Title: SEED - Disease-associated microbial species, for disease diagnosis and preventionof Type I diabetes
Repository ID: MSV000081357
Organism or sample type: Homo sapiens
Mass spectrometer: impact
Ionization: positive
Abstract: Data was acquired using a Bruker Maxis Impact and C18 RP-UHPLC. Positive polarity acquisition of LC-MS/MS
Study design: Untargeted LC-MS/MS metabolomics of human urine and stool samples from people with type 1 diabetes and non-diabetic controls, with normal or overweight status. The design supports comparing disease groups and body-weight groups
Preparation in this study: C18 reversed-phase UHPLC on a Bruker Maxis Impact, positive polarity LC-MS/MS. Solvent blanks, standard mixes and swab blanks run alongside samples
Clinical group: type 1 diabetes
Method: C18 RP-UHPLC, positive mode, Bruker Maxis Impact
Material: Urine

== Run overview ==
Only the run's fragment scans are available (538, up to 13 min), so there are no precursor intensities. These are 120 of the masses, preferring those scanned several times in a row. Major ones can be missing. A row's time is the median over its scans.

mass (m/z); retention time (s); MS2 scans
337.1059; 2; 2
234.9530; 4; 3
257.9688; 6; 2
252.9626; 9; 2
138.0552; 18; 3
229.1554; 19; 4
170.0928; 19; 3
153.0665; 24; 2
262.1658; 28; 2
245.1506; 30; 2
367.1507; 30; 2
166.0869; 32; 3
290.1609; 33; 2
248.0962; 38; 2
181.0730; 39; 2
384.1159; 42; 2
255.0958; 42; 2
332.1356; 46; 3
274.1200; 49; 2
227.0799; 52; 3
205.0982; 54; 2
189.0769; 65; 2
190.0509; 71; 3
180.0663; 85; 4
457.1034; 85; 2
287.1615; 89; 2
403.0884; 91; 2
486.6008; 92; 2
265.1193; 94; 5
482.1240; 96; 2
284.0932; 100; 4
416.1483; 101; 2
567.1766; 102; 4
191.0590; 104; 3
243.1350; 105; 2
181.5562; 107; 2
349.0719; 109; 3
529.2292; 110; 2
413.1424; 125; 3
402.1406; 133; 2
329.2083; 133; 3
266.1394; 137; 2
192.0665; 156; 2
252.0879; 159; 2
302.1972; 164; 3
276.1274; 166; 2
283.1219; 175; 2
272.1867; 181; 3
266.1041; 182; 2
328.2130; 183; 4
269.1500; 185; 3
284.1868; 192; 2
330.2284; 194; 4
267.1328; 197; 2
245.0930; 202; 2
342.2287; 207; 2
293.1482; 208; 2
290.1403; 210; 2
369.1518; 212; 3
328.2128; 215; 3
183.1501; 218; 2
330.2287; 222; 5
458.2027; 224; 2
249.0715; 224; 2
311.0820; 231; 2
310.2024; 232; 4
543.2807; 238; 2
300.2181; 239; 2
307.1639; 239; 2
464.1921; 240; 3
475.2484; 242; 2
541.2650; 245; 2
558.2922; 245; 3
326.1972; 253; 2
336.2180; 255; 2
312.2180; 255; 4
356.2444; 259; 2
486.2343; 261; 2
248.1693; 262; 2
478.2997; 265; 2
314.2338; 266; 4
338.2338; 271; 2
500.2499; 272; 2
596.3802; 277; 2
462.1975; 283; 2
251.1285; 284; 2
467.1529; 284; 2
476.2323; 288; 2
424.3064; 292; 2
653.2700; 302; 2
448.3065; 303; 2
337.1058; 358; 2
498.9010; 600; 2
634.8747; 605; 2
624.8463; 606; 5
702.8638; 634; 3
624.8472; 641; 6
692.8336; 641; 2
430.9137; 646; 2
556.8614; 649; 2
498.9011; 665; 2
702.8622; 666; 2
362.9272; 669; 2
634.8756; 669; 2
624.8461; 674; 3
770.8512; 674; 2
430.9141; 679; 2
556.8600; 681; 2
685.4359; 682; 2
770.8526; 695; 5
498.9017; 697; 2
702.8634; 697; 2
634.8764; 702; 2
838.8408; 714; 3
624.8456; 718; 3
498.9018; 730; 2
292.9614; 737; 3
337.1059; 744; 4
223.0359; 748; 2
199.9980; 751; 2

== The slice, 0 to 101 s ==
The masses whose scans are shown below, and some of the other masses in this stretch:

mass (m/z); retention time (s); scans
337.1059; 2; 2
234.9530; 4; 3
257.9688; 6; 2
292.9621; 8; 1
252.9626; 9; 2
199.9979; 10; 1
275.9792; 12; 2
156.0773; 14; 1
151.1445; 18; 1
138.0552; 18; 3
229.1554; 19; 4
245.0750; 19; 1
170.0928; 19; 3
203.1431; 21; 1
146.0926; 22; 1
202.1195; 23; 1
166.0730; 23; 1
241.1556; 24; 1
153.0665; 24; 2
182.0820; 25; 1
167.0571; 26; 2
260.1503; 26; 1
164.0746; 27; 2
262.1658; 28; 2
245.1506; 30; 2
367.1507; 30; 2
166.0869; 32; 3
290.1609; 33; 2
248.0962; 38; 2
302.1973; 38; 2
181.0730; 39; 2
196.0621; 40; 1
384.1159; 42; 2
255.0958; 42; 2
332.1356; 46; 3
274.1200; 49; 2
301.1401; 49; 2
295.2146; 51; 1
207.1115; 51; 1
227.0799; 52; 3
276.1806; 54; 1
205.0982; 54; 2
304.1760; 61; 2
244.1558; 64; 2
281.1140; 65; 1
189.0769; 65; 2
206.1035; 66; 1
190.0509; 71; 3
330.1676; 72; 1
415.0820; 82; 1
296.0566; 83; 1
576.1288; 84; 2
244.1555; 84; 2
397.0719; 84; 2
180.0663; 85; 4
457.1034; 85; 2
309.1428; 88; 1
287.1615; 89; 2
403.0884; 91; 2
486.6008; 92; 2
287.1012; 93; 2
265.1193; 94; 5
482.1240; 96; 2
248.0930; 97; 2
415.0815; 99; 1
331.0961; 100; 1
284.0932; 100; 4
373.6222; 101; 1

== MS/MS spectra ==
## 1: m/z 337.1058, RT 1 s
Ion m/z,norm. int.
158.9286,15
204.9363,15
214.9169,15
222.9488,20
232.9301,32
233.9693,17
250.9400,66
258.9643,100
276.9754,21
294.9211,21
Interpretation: Ion formula probably C18H18NaO5+. Another ion of the same compound would help confirm this. Some main peaks are unassigned, so the spectrum may be mixed.

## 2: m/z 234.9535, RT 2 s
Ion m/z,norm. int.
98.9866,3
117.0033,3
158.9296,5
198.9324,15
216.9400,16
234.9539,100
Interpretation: Reads as inorganic or metal-containing ion. Confidence 0.80.

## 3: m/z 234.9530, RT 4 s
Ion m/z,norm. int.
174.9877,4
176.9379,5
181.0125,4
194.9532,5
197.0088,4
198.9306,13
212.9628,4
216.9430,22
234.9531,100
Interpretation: Reads as inorganic or metal-containing ion. Confidence 0.80.

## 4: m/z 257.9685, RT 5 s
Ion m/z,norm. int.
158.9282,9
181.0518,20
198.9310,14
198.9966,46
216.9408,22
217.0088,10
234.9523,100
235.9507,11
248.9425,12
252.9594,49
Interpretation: Reads as inorganic or metal-containing ion. Confidence 0.80.

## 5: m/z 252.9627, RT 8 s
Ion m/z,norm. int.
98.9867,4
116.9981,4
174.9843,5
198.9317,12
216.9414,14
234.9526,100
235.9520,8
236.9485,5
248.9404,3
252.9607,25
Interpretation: Reads as inorganic or metal-containing ion. Confidence 0.80.

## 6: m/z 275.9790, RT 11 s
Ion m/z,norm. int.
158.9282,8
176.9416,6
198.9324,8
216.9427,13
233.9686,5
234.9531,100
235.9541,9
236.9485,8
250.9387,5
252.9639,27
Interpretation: Reads as inorganic or metal-containing ion. Confidence 0.80.

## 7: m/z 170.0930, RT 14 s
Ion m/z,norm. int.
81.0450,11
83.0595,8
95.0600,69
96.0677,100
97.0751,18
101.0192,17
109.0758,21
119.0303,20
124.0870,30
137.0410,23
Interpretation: [M+H]+ of C7H11N3O2, probably 3-methylhistidine, Cn1cncc1CC(N)C(=O)O. Confidence 0.73.
Peak assignments: 124.0870 = C6H10N3+ (CH2O2 lost); 109.0758 = C6H9N2+ (CH3NO2 lost); 95.0600 = C5H7N2+ from *Cc1cncn1C; 81.0450 = C4H5N2+ from *c1cncn1C
Chance of each structure for C7H11N3O2 [M+H]+: 3-methylhistidine, Cn1cncc1CC(N)C(=O)O 73%; 1-Methyl-L-histidine, Cn1cnc(CC(N)C(=O)O)c1 5%; other 22%

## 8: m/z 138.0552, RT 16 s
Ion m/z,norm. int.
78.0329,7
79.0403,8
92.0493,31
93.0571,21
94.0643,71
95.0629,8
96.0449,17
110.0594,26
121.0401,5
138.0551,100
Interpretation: The ion is C7H8NO2+. This scan alone may not settle the call.

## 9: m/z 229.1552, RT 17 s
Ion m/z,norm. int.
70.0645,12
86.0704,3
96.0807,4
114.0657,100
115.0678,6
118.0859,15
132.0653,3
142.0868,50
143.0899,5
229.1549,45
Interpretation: Ion formula probably C11H21N2O3+. This scan alone may not settle the call.

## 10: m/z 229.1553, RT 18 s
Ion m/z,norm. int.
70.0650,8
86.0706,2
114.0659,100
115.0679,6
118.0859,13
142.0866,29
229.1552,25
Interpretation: Ion formula probably C11H21N2O3+. This scan alone may not settle the call. Some main peaks are unassigned, so the spectrum may be mixed.

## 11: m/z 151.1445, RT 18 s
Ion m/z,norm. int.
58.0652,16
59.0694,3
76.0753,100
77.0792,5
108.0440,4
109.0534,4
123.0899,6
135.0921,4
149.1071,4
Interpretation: Ion formula probably C6H19N2O2+. This scan alone may not settle the call. Confidence 0.78.
Peak assignments: 76.0753 = C3H10NO+ (C3H9NO lost); 58.0652 = C3H8N+

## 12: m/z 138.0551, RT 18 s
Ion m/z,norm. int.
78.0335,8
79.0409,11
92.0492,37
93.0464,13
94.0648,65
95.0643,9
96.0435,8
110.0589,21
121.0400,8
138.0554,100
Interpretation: The ion is C7H8NO2+. This scan alone may not settle the call. Confidence 0.98.
Peak assignments: 138.0554 = C7H8NO2+ precursor; 94.0648 = C6H8N+ (CO2 lost); 92.0492 = C6H6N+ (CH2O2 lost); 78.0335 = C5H4N+ (C2H4O2 lost)

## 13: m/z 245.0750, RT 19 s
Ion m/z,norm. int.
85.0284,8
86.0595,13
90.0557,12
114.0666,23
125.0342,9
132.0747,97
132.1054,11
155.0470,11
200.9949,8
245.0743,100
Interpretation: The ion is C7H14N2NaO6+. Another ion of the same compound would help confirm this.

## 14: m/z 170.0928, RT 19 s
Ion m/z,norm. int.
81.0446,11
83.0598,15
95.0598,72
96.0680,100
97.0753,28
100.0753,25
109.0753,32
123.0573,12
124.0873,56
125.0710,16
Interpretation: [M+H]+ of C7H11N3O2, probably 3-methylhistidine, Cn1cncc1CC(N)C(=O)O. Confidence 0.73.
Peak assignments: 125.0710 = C6H9N2O+ (CH3NO lost); 124.0873 = C6H10N3+ (CH2O2 lost); 100.0753 = C5H10NO+ (C2H2N2O lost); 95.0598 = C5H7N2+ from *Cc1cncn1C; 83.0598 = C4H7N2+ from *c1cncn1C; 81.0446 = C4H5N2+ from *c1cncn1C
Chance of each structure for C7H11N3O2 [M+H]+: 3-methylhistidine, Cn1cncc1CC(N)C(=O)O 73%; 1-Methyl-L-histidine, Cn1cnc(CC(N)C(=O)O)c1 5%; other 22%

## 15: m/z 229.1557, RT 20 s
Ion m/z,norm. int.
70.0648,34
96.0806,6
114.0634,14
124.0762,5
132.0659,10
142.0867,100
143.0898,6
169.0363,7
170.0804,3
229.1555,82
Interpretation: Tentatively Tmap, CC(C(=O)N1CCCC1C(=O)[O-])[N+](C)(C)C (C11H21N2O3, [M]+). Confidence 0.66.
Peak assignments: 229.1555 = C11H21N2O3+ precursor; 142.0867 = C7H12NO2+ (C4H9NO lost); 132.0659 = C5H10NO3+ (C6H11N lost); 124.0762 = C7H10NO+ (C4H11NO2 lost); 96.0806 = C6H10N+ (C5H11NO3 lost); 70.0648 = C4H8N+ (C7H13NO3 lost)
Chance of each structure for C11H20N2O3 [M]+: Tmap, CC(C(=O)N1CCCC1C(=O)[O-])[N+](C)(C)C 66%; other 34%

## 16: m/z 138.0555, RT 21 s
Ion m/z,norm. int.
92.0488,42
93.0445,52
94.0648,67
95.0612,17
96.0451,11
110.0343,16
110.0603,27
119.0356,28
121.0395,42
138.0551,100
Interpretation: The ion is C7H8NO2+.

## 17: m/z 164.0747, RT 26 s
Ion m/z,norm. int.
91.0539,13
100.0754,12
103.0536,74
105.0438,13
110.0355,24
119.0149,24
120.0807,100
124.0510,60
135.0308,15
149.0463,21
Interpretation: Ion formula probably C6H14NO2S+. This spectrum alone may not be enough to confirm it. Some main peaks are unassigned, so the spectrum may be mixed.

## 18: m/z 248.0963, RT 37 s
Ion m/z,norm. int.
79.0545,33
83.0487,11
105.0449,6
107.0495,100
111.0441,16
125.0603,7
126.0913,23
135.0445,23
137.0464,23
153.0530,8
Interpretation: Ion formula probably C10H18NO4S+. Confidence 0.77.
Peak assignments: 135.0445 = C8H7O2+; 125.0603 = C7H9O2+ (C3H9NO2S lost); 111.0441 = C6H7O2+ (C4H11NO2S lost); 107.0495 = C7H7O+; 83.0487 = C5H7O+ (C5H11NO3S lost); 79.0545 = C6H7+ (C4H11NO4S lost)

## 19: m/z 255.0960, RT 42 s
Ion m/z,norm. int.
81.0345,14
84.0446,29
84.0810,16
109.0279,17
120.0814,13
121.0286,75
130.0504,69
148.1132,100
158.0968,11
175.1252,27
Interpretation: Small ions: 130.0504 C5H8NO3+, 84.0810 C5H10N+, 84.0446 C4H6NO+, 81.0345 C5H5O+. Often a marker: 84.0810 (lysine or pipecolate immonium), 84.0446 (glutamate or glutamine fragment); isomers are possible. Formula: undetermined. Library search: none.

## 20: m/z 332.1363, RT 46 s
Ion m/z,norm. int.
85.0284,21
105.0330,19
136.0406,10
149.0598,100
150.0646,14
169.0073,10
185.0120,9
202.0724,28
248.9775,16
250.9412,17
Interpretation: Ion formula probably C14H22NO8+. Confidence 0.59.
Peak assignments: 202.0724 = C8H12NO5+ (C6H10O3 lost); 149.0598 = C9H9O2+ (C5H13NO6 lost); 105.0330 = C7H5O+; 85.0284 = C4H5O2+

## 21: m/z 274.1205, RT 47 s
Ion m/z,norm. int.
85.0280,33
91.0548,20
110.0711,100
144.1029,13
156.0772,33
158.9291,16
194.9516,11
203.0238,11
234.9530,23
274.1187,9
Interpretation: Tentatively O=C(Cc1ccccc1)NC(Cc1cnc[nH]1)C(=O)O (C14H15N3O3, [M+H]+). Confidence 0.57.
Peak assignments: 274.1187 = C14H16N3O3+ precursor; 156.0772 = C6H10N3O2+ (C8H6O lost); 110.0711 = C5H8N3+ (C9H8O3 lost); 91.0548 = C7H7+ (C7H9N3O3 lost); 85.0280 = C4H5O2+ (C10H11N3O lost)
Chance of each structure for C14H15N3O3 [M+H]+: O=C(Cc1ccccc1)NC(Cc1cnc[nH]1)C(=O)O 57%; other 43%

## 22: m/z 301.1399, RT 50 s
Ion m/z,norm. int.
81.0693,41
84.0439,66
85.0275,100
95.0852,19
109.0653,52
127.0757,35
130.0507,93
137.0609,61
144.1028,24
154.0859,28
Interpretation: Likely formula C13H20N2O6 ([M+H]+, ion C13H21N2O6+). Confidence 0.94.
Peak assignments: 154.0859 = C8H12NO2+ (C5H9NO4 lost); 144.1028 = C7H14NO2+ (C6H7NO4 lost); 137.0609 = C8H9O2+ (C5H12N2O4 lost); 130.0507 = C5H8NO3+ (C8H13NO3 lost); 127.0757 = C7H11O2+ (C6H10N2O4 lost); 109.0653 = C7H9O+ (C6H12N2O5 lost); 95.0852 = C7H11+; 84.0439 = C4H6NO+; 81.0693 = C6H9+

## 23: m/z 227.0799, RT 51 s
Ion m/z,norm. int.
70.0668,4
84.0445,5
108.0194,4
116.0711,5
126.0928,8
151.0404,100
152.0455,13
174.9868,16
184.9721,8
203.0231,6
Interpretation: Tentatively Tryptophan, NC(Cc1c[nH]c2ccccc12)C(=O)O (C11H12N2O2, [M+Na]+). Another ion of the same compound would help confirm this. Confidence 0.66.
Peak assignments: 151.0404 = C9H6NNa+•; 116.0711 = C5H10NO2+ (C6H2NNa lost); 84.0445 = C4H6NO+ (C7H6NNaO lost)

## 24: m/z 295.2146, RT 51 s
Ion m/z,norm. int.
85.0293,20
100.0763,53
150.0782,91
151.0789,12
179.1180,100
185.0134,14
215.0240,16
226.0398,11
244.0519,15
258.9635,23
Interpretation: Small ions: 100.0763 C5H10NO+, 85.0293 C4H5O2+. Formula: undetermined. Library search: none.

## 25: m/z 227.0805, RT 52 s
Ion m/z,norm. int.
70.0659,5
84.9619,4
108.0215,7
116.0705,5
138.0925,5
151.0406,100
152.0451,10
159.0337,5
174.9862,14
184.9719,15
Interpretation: Likely formula C11H12N2O2 ([M+Na]+, ion C11H12N2NaO2+). Another ion of the same compound would help confirm this. Confidence 0.70.
Peak assignments: 151.0406 = C9H6NNa+•; 116.0705 = C5H10NO2+ (C6H2NNa lost); 70.0659 = C4H8N+ (C7H4NNaO2 lost)

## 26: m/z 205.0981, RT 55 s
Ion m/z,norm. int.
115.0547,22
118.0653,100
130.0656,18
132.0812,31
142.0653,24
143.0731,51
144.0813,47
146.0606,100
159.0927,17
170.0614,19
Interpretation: Elutes with scan 23, and together they fit one molecule, C11H12N2O2, as [M+Na]+ there and [M+H]+ here. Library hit: Tryptophan; C11H12N2O2; [M+H]+; NC(Cc1c[nH]c2ccccc12)C(=O)O.
Peak assignments: 170.0614 = C11H8NO+ (H2O + NH3 lost); 159.0927 = C10H11N2+ tryptophan immonium; 146.0606 = C9H8NO+ (C2H5NO lost); 144.0813 = C10H10N+ (CH3NO2 lost); 143.0731 = C10H9N+•; 142.0653 = C10H8N+ (CH5NO2 lost); 132.0812 = C9H10N+ from *Cc1c[nH]c2ccccc12; 130.0656 = C9H8N+ indolylmethyl (quinolinium); 118.0653 = C8H8N+ from *c1c[nH]c2ccccc12; 115.0547 = C9H7+ (C2H6N2O2 lost)

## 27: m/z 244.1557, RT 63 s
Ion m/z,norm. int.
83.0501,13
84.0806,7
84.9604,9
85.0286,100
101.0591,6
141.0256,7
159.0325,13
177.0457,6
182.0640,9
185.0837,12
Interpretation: The ion is C12H22NO4+. This scan alone may not settle the call. Confidence 0.98.
Peak assignments: 101.0591 = C5H9O2+ (C7H13NO2 lost); 85.0286 = C4H5O2+ (C8H17NO2 lost); 84.0806 = C5H10N+ (C7H12O4 lost); 83.0501 = C5H7O+ (C7H15NO3 lost)

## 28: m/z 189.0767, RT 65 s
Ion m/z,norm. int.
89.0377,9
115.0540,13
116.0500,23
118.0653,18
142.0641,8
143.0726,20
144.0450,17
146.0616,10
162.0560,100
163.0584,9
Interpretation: Ion formula probably C8H13O5+. This spectrum alone may not be enough to confirm it. Some main peaks are unassigned, so the spectrum may be mixed.

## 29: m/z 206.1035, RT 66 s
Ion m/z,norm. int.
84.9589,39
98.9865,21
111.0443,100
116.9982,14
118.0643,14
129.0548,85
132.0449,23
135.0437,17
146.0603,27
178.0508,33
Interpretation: Ion formula probably C8H16NO5+. This spectrum alone may not be enough to confirm it. Confidence 0.83.
Peak assignments: 135.0437 = C8H7O2+; 129.0548 = C6H9O3+ (C2H7NO2 lost); 111.0443 = C6H7O2+
Chance of each structure for C8H12O5 [M+NH4]+: 2-[(2S,5R)-5-(carboxymethyl)oxolan-2-yl]acetic acid, O=C(O)CC1CCC(CC(=O)O)O1 10%; other 90%

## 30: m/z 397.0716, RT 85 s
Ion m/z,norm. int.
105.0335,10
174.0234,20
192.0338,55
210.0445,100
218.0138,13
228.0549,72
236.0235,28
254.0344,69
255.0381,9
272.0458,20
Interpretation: Ranked ion formulas (unconfirmed): C16H17N2O8S+, score 0.58. Top candidate: [M+H]+ of C16H16N2O8S. Assuming C16H17N2O8S+: fragment formulas: 254.0344 C7H12NO7S+, 236.0235 C7H10NO6S+, 218.0138 C7H8NO5S+, 210.0445 C6H12NO5S+, 192.0338 C6H10NO4S+, 174.0234 C6H8NO3S+, 105.0335 C7H5O+. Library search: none.

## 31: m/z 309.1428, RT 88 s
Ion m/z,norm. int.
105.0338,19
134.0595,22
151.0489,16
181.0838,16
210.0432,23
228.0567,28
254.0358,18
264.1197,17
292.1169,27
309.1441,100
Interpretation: Ion formula probably C13H22N2NaO5+.

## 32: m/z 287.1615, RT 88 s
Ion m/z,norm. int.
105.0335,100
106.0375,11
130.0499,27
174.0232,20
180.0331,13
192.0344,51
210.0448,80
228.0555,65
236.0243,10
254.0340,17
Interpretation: Small ions: 130.0499 C5H8NO3+. Formula: undetermined. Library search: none.

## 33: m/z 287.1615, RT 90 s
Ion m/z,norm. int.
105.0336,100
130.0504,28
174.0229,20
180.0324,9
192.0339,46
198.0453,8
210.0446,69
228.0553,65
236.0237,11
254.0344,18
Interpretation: Small ions: 130.0504 C5H8NO3+. Formula: undetermined. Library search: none.

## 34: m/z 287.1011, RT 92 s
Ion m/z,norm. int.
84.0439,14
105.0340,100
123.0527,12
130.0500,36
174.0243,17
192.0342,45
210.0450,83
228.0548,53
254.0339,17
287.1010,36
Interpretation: [M+Na]+ of C13H16N2O4, probably Phenylacetylglutamine, NC(=O)CCC(NC(=O)Cc1ccccc1)C(=O)O.

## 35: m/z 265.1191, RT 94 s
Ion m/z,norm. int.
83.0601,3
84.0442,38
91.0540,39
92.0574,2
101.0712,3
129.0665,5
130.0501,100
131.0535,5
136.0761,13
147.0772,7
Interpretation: Appears at about the same time as scan 34, and the two masses fit one molecule, C13H16N2O4, as [M+Na]+ there and [M+H]+ here. [M+H]+, C13H16N2O4, NC(=O)CCC(NC(=O)Cc1ccccc1)C(=O)O, Phenylacetylglutamine [level 2].
Peak assignments: 147.0772 = C5H11N2O3+ from *NC(CCC(N)=O)C(=O)O; 136.0761 = C8H10NO+ from *NC(=O)Cc1ccccc1; 130.0501 = C5H8NO3+ from *C(CCC(N)=O)C(=O)O; 129.0665 = C5H9N2O2+ (C8H8O2 lost); 101.0712 = C4H9N2O+ (C9H8O3 lost); 91.0540 = C7H7+ benzyl/tropylium; 84.0442 = C4H6NO+ (C9H11NO3 lost); 83.0601 = C4H7N2+ (C9H10O4 lost)

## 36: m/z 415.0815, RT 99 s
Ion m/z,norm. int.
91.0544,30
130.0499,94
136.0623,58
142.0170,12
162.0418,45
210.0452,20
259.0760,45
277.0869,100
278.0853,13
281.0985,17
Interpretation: Small ions: 130.0499 C5H8NO3+, 91.0544 C7H7+. Often a marker: 91.0544 (benzyl or tropylium); isomers are possible. Formula: undetermined. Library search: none.

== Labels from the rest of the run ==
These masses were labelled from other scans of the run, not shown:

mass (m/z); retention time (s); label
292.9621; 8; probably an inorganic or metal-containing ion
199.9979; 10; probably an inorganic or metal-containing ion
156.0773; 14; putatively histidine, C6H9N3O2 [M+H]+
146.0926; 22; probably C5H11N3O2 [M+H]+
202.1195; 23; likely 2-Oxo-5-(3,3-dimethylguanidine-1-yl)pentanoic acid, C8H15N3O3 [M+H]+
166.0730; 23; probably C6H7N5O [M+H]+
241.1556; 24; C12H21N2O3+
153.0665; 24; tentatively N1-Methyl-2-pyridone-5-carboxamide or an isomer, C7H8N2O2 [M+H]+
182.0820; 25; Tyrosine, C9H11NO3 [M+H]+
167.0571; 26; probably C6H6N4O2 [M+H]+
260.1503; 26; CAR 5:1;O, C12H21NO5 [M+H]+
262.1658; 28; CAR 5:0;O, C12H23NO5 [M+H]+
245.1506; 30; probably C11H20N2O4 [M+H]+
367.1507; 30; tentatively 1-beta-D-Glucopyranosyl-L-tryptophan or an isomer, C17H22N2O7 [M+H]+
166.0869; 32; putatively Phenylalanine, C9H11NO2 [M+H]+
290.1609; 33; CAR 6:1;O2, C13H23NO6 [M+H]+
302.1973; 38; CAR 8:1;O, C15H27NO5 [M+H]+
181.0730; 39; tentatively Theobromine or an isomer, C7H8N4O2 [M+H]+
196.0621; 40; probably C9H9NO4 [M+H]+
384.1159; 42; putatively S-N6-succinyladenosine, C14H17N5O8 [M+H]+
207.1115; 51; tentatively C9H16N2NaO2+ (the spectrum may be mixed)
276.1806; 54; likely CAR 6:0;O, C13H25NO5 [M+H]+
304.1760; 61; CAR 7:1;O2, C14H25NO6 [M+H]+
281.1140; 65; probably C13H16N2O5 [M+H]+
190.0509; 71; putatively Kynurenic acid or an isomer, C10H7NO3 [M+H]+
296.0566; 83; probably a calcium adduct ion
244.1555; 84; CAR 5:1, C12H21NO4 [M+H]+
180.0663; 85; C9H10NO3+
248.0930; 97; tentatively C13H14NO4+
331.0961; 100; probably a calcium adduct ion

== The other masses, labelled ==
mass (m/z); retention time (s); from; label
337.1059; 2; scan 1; tentatively C18H18NaO5+ (the spectrum may be mixed)
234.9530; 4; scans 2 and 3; probably an inorganic or metal-containing ion
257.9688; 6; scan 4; probably an inorganic or metal-containing ion
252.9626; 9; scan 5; probably an inorganic or metal-containing ion
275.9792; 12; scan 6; probably an inorganic or metal-containing ion
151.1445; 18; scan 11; tentatively C6H19N2O2+
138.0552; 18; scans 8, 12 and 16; probably C7H8NO2+
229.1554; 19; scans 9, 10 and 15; tentatively Tmap, C11H21N2O3 [M]+
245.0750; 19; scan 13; probably C7H14N2NaO6+
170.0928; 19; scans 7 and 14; likely 3-methylhistidine, C7H11N3O2 [M+H]+
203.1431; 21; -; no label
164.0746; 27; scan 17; tentatively C6H14NO2S+ (the spectrum may be mixed)
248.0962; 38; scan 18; tentatively C10H18NO4S+
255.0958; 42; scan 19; no label
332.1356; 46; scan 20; tentatively C14H22NO8+
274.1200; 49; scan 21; tentatively O=C(Cc1ccccc1)NC(Cc1cnc[nH]1)C(=O)O, C14H15N3O3 [M+H]+
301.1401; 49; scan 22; probably C13H20N2O6 [M+H]+
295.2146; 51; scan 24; no label
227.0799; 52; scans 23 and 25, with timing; probably [M+Na]+ of the molecule that gives 205.0982 (putatively Tryptophan)
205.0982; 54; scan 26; putatively Tryptophan, C11H12N2O2 [M+H]+
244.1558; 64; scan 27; probably C12H22NO4+
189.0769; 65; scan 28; tentatively C8H13O5+ (the spectrum may be mixed)
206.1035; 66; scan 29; tentatively C8H16NO5+
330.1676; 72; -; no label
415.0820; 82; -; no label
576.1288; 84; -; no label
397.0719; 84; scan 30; no label
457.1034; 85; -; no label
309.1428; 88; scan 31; tentatively C13H22N2NaO5+
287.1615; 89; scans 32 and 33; no label
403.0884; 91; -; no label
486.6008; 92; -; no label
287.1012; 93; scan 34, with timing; probably [M+Na]+ of the molecule that gives 265.1193 (putatively Phenylacetylglutamine)
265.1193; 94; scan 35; putatively Phenylacetylglutamine, C13H16N2O4 [M+H]+
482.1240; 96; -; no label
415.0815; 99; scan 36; no label
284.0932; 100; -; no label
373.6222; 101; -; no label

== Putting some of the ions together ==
- At 54 s, 2 masses probably come from one molecule, putatively Tryptophan (C11H12N2O2): 205.0982 [M+H]+ and 227.0799 [M+Na]+.
- At 94 s, 2 masses probably come from one molecule, putatively Phenylacetylglutamine (C13H16N2O4): 265.1193 [M+H]+ and 287.1012 [M+Na]+.